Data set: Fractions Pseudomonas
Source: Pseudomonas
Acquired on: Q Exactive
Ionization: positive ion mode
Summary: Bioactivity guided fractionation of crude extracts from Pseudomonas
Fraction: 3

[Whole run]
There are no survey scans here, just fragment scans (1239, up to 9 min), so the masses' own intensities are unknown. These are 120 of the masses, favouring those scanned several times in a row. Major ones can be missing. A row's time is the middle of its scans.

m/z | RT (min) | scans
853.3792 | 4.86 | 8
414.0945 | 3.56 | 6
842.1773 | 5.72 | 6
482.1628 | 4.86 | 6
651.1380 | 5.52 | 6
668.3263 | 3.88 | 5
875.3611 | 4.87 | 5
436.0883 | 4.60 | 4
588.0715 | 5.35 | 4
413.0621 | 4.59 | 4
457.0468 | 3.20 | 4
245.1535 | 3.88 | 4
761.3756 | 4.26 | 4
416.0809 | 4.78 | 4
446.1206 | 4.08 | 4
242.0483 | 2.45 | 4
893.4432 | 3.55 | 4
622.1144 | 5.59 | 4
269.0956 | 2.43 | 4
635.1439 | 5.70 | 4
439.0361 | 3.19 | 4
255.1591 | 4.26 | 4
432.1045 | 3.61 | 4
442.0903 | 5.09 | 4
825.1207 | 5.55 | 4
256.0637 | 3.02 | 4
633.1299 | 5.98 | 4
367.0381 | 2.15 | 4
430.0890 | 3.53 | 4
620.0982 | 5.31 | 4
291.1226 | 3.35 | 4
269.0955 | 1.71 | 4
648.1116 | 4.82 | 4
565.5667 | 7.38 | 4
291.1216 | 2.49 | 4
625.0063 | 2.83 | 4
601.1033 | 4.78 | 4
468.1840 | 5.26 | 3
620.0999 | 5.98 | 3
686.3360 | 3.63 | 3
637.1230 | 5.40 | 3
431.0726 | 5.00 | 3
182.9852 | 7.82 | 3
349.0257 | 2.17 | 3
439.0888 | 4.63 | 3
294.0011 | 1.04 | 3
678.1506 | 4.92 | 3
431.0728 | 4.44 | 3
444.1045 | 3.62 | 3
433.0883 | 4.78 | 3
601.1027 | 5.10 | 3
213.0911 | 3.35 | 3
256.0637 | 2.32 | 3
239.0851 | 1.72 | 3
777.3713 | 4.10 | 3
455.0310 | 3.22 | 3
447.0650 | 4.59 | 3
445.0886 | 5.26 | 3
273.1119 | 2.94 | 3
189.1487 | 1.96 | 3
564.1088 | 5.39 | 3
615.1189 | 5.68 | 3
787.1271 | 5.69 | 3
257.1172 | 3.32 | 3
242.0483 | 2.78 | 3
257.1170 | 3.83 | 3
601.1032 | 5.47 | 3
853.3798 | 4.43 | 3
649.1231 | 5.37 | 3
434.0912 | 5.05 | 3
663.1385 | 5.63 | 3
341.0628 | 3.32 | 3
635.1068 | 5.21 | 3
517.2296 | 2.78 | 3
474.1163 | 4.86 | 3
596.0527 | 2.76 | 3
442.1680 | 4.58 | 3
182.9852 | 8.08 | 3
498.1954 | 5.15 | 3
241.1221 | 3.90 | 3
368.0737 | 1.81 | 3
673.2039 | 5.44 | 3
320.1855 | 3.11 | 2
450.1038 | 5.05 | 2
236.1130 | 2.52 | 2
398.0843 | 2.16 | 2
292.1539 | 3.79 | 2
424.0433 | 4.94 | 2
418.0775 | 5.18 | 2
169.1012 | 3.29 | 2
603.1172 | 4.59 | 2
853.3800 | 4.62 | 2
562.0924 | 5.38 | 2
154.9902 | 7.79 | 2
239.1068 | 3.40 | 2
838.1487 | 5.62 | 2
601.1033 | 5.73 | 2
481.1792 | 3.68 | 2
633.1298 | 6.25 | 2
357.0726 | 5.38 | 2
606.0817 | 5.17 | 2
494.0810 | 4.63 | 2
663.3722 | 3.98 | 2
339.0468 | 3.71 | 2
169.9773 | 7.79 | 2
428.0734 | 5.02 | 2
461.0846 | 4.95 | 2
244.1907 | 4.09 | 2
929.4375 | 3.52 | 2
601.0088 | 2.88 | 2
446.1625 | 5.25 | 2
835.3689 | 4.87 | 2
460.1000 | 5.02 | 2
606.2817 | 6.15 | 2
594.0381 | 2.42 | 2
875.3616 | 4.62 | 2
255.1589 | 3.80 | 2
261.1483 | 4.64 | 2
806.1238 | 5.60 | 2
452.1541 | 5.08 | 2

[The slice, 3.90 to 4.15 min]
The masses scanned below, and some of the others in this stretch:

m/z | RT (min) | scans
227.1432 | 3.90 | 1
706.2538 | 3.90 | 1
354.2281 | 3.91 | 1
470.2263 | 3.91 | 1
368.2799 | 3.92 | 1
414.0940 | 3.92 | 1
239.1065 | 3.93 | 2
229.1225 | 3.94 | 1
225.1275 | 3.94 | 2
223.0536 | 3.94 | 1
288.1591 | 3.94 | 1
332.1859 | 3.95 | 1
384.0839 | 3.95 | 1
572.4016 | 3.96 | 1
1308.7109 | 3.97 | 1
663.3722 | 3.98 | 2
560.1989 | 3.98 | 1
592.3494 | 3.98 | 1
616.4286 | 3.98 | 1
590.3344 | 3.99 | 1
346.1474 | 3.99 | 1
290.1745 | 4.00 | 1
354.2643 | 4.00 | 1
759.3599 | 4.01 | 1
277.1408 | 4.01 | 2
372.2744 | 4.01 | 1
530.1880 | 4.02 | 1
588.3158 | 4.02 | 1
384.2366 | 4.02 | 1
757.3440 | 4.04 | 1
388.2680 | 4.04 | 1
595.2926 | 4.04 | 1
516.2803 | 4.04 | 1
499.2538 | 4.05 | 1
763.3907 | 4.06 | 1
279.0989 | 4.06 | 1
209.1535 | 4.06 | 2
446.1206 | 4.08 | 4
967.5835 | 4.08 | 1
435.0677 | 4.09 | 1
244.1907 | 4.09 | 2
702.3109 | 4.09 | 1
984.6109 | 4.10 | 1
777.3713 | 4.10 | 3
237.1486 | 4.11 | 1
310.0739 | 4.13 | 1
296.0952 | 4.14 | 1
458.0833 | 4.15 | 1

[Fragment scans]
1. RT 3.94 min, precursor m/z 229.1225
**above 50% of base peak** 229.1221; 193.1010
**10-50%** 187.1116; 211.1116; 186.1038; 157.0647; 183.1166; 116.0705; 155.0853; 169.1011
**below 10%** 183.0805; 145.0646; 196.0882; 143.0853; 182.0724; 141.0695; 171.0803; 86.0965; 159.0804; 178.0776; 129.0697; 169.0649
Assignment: Precursor loses H2O to 211.1116, 2 H2O to 193.1010, C2H2O to 187.1116, CH2O2 to 183.1166. By mass alone: 169.1011 C13H13+, 155.0853 C12H11+, 143.0853 C11H11+, 141.0695 C11H9+, 129.0697 C10H9+, 86.0965 C5H12N+.

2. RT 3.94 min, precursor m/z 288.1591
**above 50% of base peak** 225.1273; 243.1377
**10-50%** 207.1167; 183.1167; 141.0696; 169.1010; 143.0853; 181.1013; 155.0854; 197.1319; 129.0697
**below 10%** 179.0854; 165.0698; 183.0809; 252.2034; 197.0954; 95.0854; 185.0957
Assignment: The ion is C17H22NO3+. (p = 0.99).
Assigned peaks: 95.0854: C7H11+ | 129.0697: C10H9+ | 141.0696: C11H9+ | 143.0853: C11H11+ | 155.0854: C12H11+ | 169.1010: C13H13+ | 179.0854: C14H11+ | 181.1013: C14H13+ | 183.0809: C13H11O+ | 183.1167: C14H15+ | 185.0957: C13H13O+ | 197.0954: C14H13O+ | 197.1319: C15H17+ | 207.1167: C16H15+ | 225.1273: C16H17O+ | 243.1377: C16H19O2+

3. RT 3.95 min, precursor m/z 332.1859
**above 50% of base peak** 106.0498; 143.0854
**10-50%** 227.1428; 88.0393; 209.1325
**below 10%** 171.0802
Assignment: The ion is C19H26NO4+. (p = 0.99). Class: Carboxylic acids and derivatives.
Assigned peaks: 88.0393: C3H6NO2+ | 106.0498: C3H8NO3+ | 143.0854: C11H11+ | 171.0802: C12H11O+ | 209.1325: C16H17+ | 227.1428: C16H19O+

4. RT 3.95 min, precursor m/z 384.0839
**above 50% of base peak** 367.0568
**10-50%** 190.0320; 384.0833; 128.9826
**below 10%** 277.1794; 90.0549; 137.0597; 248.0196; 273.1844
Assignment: Best ion formula, uncertain: C19H18N3O2S2+. (p = 0.52).
Assigned peaks: 90.0549: C3H8NO2+ | 128.9826: C5H5S2+ | 137.0597: C8H9O2+ | 190.0320: C10H8NOS+ | 248.0196: C12H10NOS2+ | 367.0568: C19H15N2O2S2+ | 384.0833: precursor

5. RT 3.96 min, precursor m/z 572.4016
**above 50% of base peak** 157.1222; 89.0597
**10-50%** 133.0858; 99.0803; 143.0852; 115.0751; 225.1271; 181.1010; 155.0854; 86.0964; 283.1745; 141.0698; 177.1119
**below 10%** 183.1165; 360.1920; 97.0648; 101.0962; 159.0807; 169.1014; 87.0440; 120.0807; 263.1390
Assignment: By mass alone: 169.1014 C13H13+, 155.0854 C12H11+, 143.0852 C11H11+, 141.0698 C11H9+, 120.0807 C8H10N+, 101.0962 C6H13O+, 97.0648 C6H9O+, 89.0597 C4H9O2+, 87.0440 C4H7O2+, 86.0964 C5H12N+. Often a marker: 89.0597 (polyethylene glycol unit), 86.0964 (leucine or isoleucine immonium); isomers are possible.

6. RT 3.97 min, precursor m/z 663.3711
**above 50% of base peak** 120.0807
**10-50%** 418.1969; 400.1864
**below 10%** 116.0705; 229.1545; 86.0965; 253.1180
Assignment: Ion C32H51N6O9+, likely [M+NH4]+ of C32H47N5O9; structure open. This ion alone may not settle the call. (p = 0.93).
Assigned peaks: 86.0965: C5H12N+ | 116.0705: C5H10NO2+ | 120.0807: C8H10N+ | 229.1545: C11H21N2O3+ | 253.1180: C12H17N2O4+ | 400.1864: C21H26N3O5+ | 418.1969: C21H28N3O6+

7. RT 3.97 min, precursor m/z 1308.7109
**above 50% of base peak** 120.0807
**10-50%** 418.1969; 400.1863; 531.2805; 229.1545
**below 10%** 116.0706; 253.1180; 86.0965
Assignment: Comes out with scan 6, and together they fit one molecule, C32H47N5O9, as [M+NH4]+ there and [2M+NH4]+ here. That would make the ion C64H98N11O18+.
Assigned peaks: 86.0965: C5H12N+ | 116.0706: C5H10NO2+ | 120.0807: C8H10N+ | 229.1545: C11H21N2O3+ | 253.1180: C12H17N2O4+

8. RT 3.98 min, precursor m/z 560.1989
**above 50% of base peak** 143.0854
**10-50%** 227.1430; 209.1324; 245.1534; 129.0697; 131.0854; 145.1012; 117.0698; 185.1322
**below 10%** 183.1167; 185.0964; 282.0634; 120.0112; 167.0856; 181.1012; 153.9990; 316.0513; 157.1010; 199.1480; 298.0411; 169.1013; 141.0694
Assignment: Tentative formulas, best first: C24H34NO14+, score 0.55. If right, neutral C24H30O14, [M+NH4]+. Under C24H34NO14+: assigned ions: 316.0513 C8H14NO12+, 298.0411 C8H12NO11+, 245.1534 C16H21O2+, 227.1430 C16H19O+, 209.1324 C16H17+, 199.1480 C15H19+, 185.1322 C14H17+, 185.0964 C13H13O+, 183.1167 C14H15+, 181.1012 C14H13+, 169.1013 C13H13+, 167.0856 C13H11+, 157.1010 C12H13+, 153.9990 C2H4NO7+, 145.1012 C11H13+, 143.0854 C11H11+, 141.0694 C11H9+, 131.0854 C10H11+, 129.0697 C10H9+, 117.0698 C9H9+.

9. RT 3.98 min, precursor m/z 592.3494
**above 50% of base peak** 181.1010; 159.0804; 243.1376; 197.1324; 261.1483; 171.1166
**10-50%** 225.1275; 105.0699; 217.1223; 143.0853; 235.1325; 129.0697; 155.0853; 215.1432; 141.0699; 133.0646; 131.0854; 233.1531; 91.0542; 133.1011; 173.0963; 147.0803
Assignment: Best ion formula, uncertain: C32H50NO9+. (p = 0.57).
Assigned peaks: 91.0542: C7H7+ | 105.0699: C8H9+ | 129.0697: C10H9+ | 131.0854: C10H11+ | 133.0646: C9H9O+ | 133.1011: C10H13+ | 141.0699: C11H9+ | 143.0853: C11H11+ | 147.0803: C10H11O+ | 155.0853: C12H11+ | 159.0804: C11H11O+ | 171.1166: C13H15+ | 173.0963: C12H13O+ | 181.1010: C14H13+ | 197.1324: C15H17+ | 215.1432: C15H19O+ | 217.1223: C14H17O2+ | 225.1275: C16H17O+ | 233.1531: C15H21O2+ | 235.1325: C14H19O3+ | 243.1376: C16H19O2+ | 261.1483: C16H21O3+

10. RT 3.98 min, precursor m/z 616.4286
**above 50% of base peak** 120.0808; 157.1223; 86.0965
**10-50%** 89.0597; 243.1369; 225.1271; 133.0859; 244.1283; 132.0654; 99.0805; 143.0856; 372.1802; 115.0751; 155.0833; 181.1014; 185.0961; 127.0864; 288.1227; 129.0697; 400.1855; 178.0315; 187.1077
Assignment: By mass alone: 157.1223 C9H17O2+, 143.0856 C11H11+, 133.0859 C6H13O3+, 132.0654 C5H10NO3+, 129.0697 C10H9+, 120.0808 C8H10N+, 99.0805 C6H11O+, 89.0597 C4H9O2+, 86.0965 C5H12N+. Often a marker: 133.0859 (polyethylene glycol unit), 120.0808 (phenylalanine immonium), 89.0597 (polyethylene glycol unit); isomers are possible.

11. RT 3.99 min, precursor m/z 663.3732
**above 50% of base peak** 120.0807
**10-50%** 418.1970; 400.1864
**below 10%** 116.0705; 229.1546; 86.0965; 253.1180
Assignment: Ion C32H51N6O9+, likely [M+NH4]+ of C32H47N5O9; structure open. This ion alone may not settle the call. (p = 0.78).
Assigned peaks: 86.0965: C5H12N+ | 116.0705: C5H10NO2+ | 120.0807: C8H10N+ | 229.1546: C11H21N2O3+ | 253.1180: C12H17N2O4+ | 400.1864: C21H26N3O5+ | 418.1970: C21H28N3O6+

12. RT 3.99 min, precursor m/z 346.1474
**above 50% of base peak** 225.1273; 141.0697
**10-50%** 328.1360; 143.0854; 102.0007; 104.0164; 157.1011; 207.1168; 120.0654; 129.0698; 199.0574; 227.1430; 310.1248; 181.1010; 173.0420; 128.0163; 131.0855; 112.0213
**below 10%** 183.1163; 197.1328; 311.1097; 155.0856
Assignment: Ion C19H24NO3S+, likely [M+H]+ of C19H23NO3S; structure open. (p = 0.80).
Assigned peaks: 102.0007: C3H4NOS+ | 104.0164: C3H6NOS+ | 112.0213: C5H6NS+ | 120.0654: C4H10NO3+ | 128.0163: C5H6NOS+ | 129.0698: C10H9+ | 131.0855: C10H11+ | 141.0697: C11H9+ | 143.0854: C11H11+ | 155.0856: C12H11+ | 157.1011: C12H13+ | 173.0420: C11H9S+ | 181.1010: C14H13+ | 183.1163: C14H15+ | 197.1328: C15H17+ | 199.0574: C13H11S+ | 207.1168: C16H15+ | 225.1273: C16H17O+ | 227.1430: C16H19O+ | 310.1248: C19H20NOS+ | 311.1097: C19H19O2S+ | 328.1360: C19H22NO2S+

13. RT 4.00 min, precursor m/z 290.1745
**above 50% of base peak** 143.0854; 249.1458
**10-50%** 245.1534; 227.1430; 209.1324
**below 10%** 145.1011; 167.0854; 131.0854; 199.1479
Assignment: The ion is C17H24NO3+. (p = 0.94).
Assigned peaks: 131.0854: C10H11+ | 143.0854: C11H11+ | 145.1011: C11H13+ | 199.1479: C15H19+ | 209.1324: C16H17+ | 227.1430: C16H19O+ | 245.1534: C16H21O2+

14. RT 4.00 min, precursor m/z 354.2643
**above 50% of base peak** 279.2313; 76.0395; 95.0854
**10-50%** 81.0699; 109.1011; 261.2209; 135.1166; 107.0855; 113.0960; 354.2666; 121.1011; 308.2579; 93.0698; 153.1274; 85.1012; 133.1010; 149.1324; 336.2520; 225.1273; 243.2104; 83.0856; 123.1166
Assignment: The ion is C20H36NO4+. (p = 1.00). Class: Carboxylic acids and derivatives.
Assigned peaks: 76.0395: C2H6NO2+ | 81.0699: C6H9+ | 83.0856: C6H11+ | 85.1012: C6H13+ | 93.0698: C7H9+ | 95.0854: C7H11+ | 107.0855: C8H11+ | 109.1011: C8H13+ | 113.0960: C7H13O+ | 121.1011: C9H13+ | 123.1166: C9H15+ | 133.1010: C10H13+ | 135.1166: C10H15+ | 149.1324: C11H17+ | 153.1274: C10H17O+ | 243.2104: C18H27+ | 261.2209: C18H29O+ | 279.2313: C18H31O2+ | 308.2579: C19H34NO2+ | 336.2520: C20H34NO3+ | 354.2666: precursor

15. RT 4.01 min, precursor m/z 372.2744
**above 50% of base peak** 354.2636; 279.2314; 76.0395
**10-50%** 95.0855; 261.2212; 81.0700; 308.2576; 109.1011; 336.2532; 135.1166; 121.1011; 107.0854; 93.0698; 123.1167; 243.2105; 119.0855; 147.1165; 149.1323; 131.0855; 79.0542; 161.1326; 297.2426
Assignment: Ion C20H38NO5+, likely [M+H]+ of C20H37NO5; structure open. (p = 0.96). Class: Carboxylic acids and derivatives.
Assigned peaks: 76.0395: C2H6NO2+ | 79.0542: C6H7+ | 81.0700: C6H9+ | 93.0698: C7H9+ | 95.0855: C7H11+ | 107.0854: C8H11+ | 109.1011: C8H13+ | 119.0855: C9H11+ | 121.1011: C9H13+ | 123.1167: C9H15+ | 131.0855: C10H11+ | 135.1166: C10H15+ | 147.1165: C11H15+ | 149.1323: C11H17+ | 161.1326: C12H17+ | 243.2105: C18H27+ | 261.2212: C18H29O+ | 279.2314: C18H31O2+ | 297.2426: C18H33O3+ | 308.2576: C19H34NO2+ | 336.2532: C20H34NO3+ | 354.2636: C20H36NO4+

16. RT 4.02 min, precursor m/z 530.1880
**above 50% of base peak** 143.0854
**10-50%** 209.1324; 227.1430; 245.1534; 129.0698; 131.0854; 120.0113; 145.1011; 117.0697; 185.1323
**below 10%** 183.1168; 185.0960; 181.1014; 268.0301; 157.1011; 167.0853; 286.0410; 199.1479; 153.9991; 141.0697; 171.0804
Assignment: Tentative formulas, best first: C23H32NO13+, score 0.76. If right, neutral C23H28O13, [M+NH4]+. Under C23H32NO13+: assigned ions: 286.0410 C7H12NO11+, 268.0301 C7H10NO10+, 245.1534 C16H21O2+, 227.1430 C16H19O+, 209.1324 C16H17+, 199.1479 C15H19+, 185.1323 C14H17+, 185.0960 C13H13O+, 183.1168 C14H15+, 181.1014 C14H13+, 171.0804 C12H11O+, 167.0853 C13H11+, 157.1011 C12H13+, 153.9991 C2H4NO7+, 145.1011 C11H13+, 143.0854 C11H11+, 141.0697 C11H9+, 131.0854 C10H11+, 129.0698 C10H9+, 117.0697 C9H9+.

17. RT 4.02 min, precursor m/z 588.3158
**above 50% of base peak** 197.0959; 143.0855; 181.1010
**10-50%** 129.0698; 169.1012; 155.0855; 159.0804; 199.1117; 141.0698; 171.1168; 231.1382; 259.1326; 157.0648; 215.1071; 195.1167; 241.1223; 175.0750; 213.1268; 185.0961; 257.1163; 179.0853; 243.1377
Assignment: Best ion formula, uncertain: C32H46NO9+. (p = 0.59).
Assigned peaks: 129.0698: C10H9+ | 141.0698: C11H9+ | 143.0855: C11H11+ | 155.0855: C12H11+ | 157.0648: C11H9O+ | 159.0804: C11H11O+ | 169.1012: C13H13+ | 171.1168: C13H15+ | 175.0750: C11H11O2+ | 179.0853: C14H11+ | 181.1010: C14H13+ | 185.0961: C13H13O+ | 195.1167: C15H15+ | 197.0959: C14H13O+ | 199.1117: C14H15O+ | 213.1268: C15H17O+ | 215.1071: C14H15O2+ | 231.1382: C15H19O2+ | 241.1223: C16H17O2+ | 243.1377: C16H19O2+ | 257.1163: C16H17O3+ | 259.1326: C16H19O3+

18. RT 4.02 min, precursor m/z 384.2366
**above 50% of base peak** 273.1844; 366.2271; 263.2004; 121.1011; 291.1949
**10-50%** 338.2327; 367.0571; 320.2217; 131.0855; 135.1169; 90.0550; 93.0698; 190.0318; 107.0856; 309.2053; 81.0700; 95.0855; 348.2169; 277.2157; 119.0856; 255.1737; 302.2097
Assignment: The ion is C20H34NO6+. (p = 1.00).
Assigned peaks: 81.0700: C6H9+ | 90.0550: C3H8NO2+ | 93.0698: C7H9+ | 95.0855: C7H11+ | 107.0856: C8H11+ | 119.0856: C9H11+ | 121.1011: C9H13+ | 131.0855: C10H11+ | 135.1169: C10H15+ | 255.1737: C18H23O+ | 263.2004: C17H27O2+ | 273.1844: C18H25O2+ | 277.2157: C18H29O2+ | 291.1949: C18H27O3+ | 309.2053: C18H29O4+ | 320.2217: C19H30NO3+ | 338.2327: C19H32NO4+ | 348.2169: C20H30NO4+ | 366.2271: C20H32NO5+

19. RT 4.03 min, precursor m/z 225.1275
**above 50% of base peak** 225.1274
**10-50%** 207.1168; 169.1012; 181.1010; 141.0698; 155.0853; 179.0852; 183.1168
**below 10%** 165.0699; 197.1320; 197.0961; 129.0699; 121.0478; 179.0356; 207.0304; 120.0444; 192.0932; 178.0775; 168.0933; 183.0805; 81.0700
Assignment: The ion is C16H17O+. (p = 0.99).
Assigned peaks: 81.0700: C6H9+ | 129.0699: C10H9+ | 141.0698: C11H9+ | 155.0853: C12H11+ | 165.0699: C13H9+ | 169.1012: C13H13+ | 179.0852: C14H11+ | 181.1010: C14H13+ | 183.0805: C13H11O+ | 183.1168: C14H15+ | 197.0961: C14H13O+ | 197.1320: C15H17+ | 207.1168: C16H15+ | 225.1274: precursor

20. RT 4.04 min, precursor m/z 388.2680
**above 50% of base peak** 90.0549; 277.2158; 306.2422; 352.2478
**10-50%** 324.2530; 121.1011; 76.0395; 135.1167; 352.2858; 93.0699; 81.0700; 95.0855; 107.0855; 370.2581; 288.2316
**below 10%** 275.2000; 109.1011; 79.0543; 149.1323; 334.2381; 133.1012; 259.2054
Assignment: Best ion formula, uncertain: C20H38NO6+. (p = 0.78).
Assigned peaks: 76.0395: C2H6NO2+ | 79.0543: C6H7+ | 81.0700: C6H9+ | 90.0549: C3H8NO2+ | 93.0699: C7H9+ | 95.0855: C7H11+ | 107.0855: C8H11+ | 109.1011: C8H13+ | 121.1011: C9H13+ | 133.1012: C10H13+ | 135.1167: C10H15+ | 149.1323: C11H17+ | 259.2054: C18H27O+ | 275.2000: C18H27O2+ | 277.2158: C18H29O2+ | 288.2316: C19H30NO+ | 306.2422: C19H32NO2+ | 324.2530: C19H34NO3+ | 334.2381: C20H32NO3+ | 352.2478: C20H34NO4+ | 370.2581: C20H36NO5+

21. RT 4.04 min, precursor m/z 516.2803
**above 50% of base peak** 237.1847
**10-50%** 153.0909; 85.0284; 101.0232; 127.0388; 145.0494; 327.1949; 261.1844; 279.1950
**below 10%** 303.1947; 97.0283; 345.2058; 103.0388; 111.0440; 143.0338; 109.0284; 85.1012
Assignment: Ion C25H42NO10+, likely [M+NH4]+ of C25H38O10; structure open. (p = 0.97).
Assigned peaks: 85.0284: C4H5O2+ | 85.1012: C6H13+ | 97.0283: C5H5O2+ | 101.0232: C4H5O3+ | 103.0388: C4H7O3+ | 109.0284: C6H5O2+ | 111.0440: C6H7O2+ | 127.0388: C6H7O3+ | 143.0338: C6H7O4+ | 145.0494: C6H9O4+ | 153.0909: C9H13O2+ | 237.1847: C15H25O2+ | 261.1844: C17H25O2+ | 279.1950: C17H27O3+ | 303.1947: C19H27O3+

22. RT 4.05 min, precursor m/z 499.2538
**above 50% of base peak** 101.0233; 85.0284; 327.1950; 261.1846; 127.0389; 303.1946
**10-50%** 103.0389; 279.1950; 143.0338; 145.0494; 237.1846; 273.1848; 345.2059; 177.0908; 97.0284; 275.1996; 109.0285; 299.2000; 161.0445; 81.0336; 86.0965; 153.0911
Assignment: Comes out with scan 21, and the two masses fit one molecule, C25H38O10, as [M+NH4]+ there and [M+H]+ here. Going by this scan only: By mass alone: 109.0285 C6H5O2+, 103.0389 C4H7O3+, 101.0233 C4H5O3+, 97.0284 C5H5O2+, 86.0965 C5H12N+, 85.0284 C4H5O2+, 81.0336 C5H5O+.

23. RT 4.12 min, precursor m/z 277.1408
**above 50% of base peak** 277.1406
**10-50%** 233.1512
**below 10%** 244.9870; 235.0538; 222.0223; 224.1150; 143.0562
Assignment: Best ion formula, uncertain: C14H22NaO4+. (p = 0.58).
Assigned peaks: 233.1512: C13H22NaO2+ | 277.1406: precursor
Chance of each structure for C14H22O4 [M+Na]+: 0.17 Tricholactone, COC1=CC(=O)OC(C(C)CC(C)CC(C)=O)C1 | 0.83 something else

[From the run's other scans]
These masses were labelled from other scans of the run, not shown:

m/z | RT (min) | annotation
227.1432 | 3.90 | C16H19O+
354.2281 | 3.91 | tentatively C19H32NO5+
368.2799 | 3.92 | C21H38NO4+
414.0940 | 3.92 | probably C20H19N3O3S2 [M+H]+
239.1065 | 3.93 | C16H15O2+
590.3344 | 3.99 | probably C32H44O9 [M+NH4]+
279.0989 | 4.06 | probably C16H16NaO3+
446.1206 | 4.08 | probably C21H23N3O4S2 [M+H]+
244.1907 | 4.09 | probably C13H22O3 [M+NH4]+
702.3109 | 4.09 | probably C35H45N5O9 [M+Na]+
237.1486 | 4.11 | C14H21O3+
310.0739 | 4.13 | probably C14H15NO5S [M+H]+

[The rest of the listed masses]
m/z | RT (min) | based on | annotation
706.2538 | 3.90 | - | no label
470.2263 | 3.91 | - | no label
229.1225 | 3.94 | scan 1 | no label
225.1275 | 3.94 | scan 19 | C16H17O+
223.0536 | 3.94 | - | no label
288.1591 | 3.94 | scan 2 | C17H22NO3+
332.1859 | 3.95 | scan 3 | C19H26NO4+
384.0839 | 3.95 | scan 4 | tentatively C19H18N3O2S2+
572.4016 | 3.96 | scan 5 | no label
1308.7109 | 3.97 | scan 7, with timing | probably [2M+NH4]+ of the molecule that gives 663.3722 (C32H47N5O9)
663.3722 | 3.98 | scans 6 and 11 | probably C32H47N5O9 [M+NH4]+
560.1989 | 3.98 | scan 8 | no label
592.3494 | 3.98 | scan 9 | tentatively C32H50NO9+
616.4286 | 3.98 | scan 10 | no label
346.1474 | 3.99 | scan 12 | probably C19H23NO3S [M+H]+
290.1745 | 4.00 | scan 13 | C17H24NO3+
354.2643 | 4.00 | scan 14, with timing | probably [M+H-H2O]+ of the molecule that gives 372.2744 (C20H37NO5)
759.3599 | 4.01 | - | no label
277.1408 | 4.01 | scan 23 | tentatively C14H22NaO4+
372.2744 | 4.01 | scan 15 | probably C20H37NO5 [M+H]+
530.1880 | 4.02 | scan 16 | no label
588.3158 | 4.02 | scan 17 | tentatively C32H46NO9+
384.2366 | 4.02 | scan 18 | C20H34NO6+
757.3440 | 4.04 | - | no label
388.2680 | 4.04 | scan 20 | tentatively C20H38NO6+
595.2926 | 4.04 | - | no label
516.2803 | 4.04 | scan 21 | probably C25H38O10 [M+NH4]+
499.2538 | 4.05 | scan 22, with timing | probably [M+H]+ of the molecule that gives 516.2803 (C25H38O10)
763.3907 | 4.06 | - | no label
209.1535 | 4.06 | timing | probably [M+H-H2O]+ of the molecule that gives 244.1907 (C13H22O3)
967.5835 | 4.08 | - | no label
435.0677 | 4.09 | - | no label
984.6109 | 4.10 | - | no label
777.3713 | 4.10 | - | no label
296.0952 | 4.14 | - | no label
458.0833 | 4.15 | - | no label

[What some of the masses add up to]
- At 3.98 min, 2 masses probably come from one molecule, C32H47N5O9: 663.3722 [M+NH4]+ and 1308.7109 [2M+NH4]+.
- At 4.01 min, 2 masses probably come from one molecule, C20H37NO5: 372.2744 [M+H]+ and 354.2643 [M+H-H2O]+.
- At 4.04 min, 2 masses probably come from one molecule, C25H38O10: 516.2803 [M+NH4]+ and 499.2538 [M+H]+.
- At 4.09 min, 2 masses probably come from one molecule, C13H22O3: 244.1907 [M+NH4]+ and 209.1535 [M+H-H2O]+.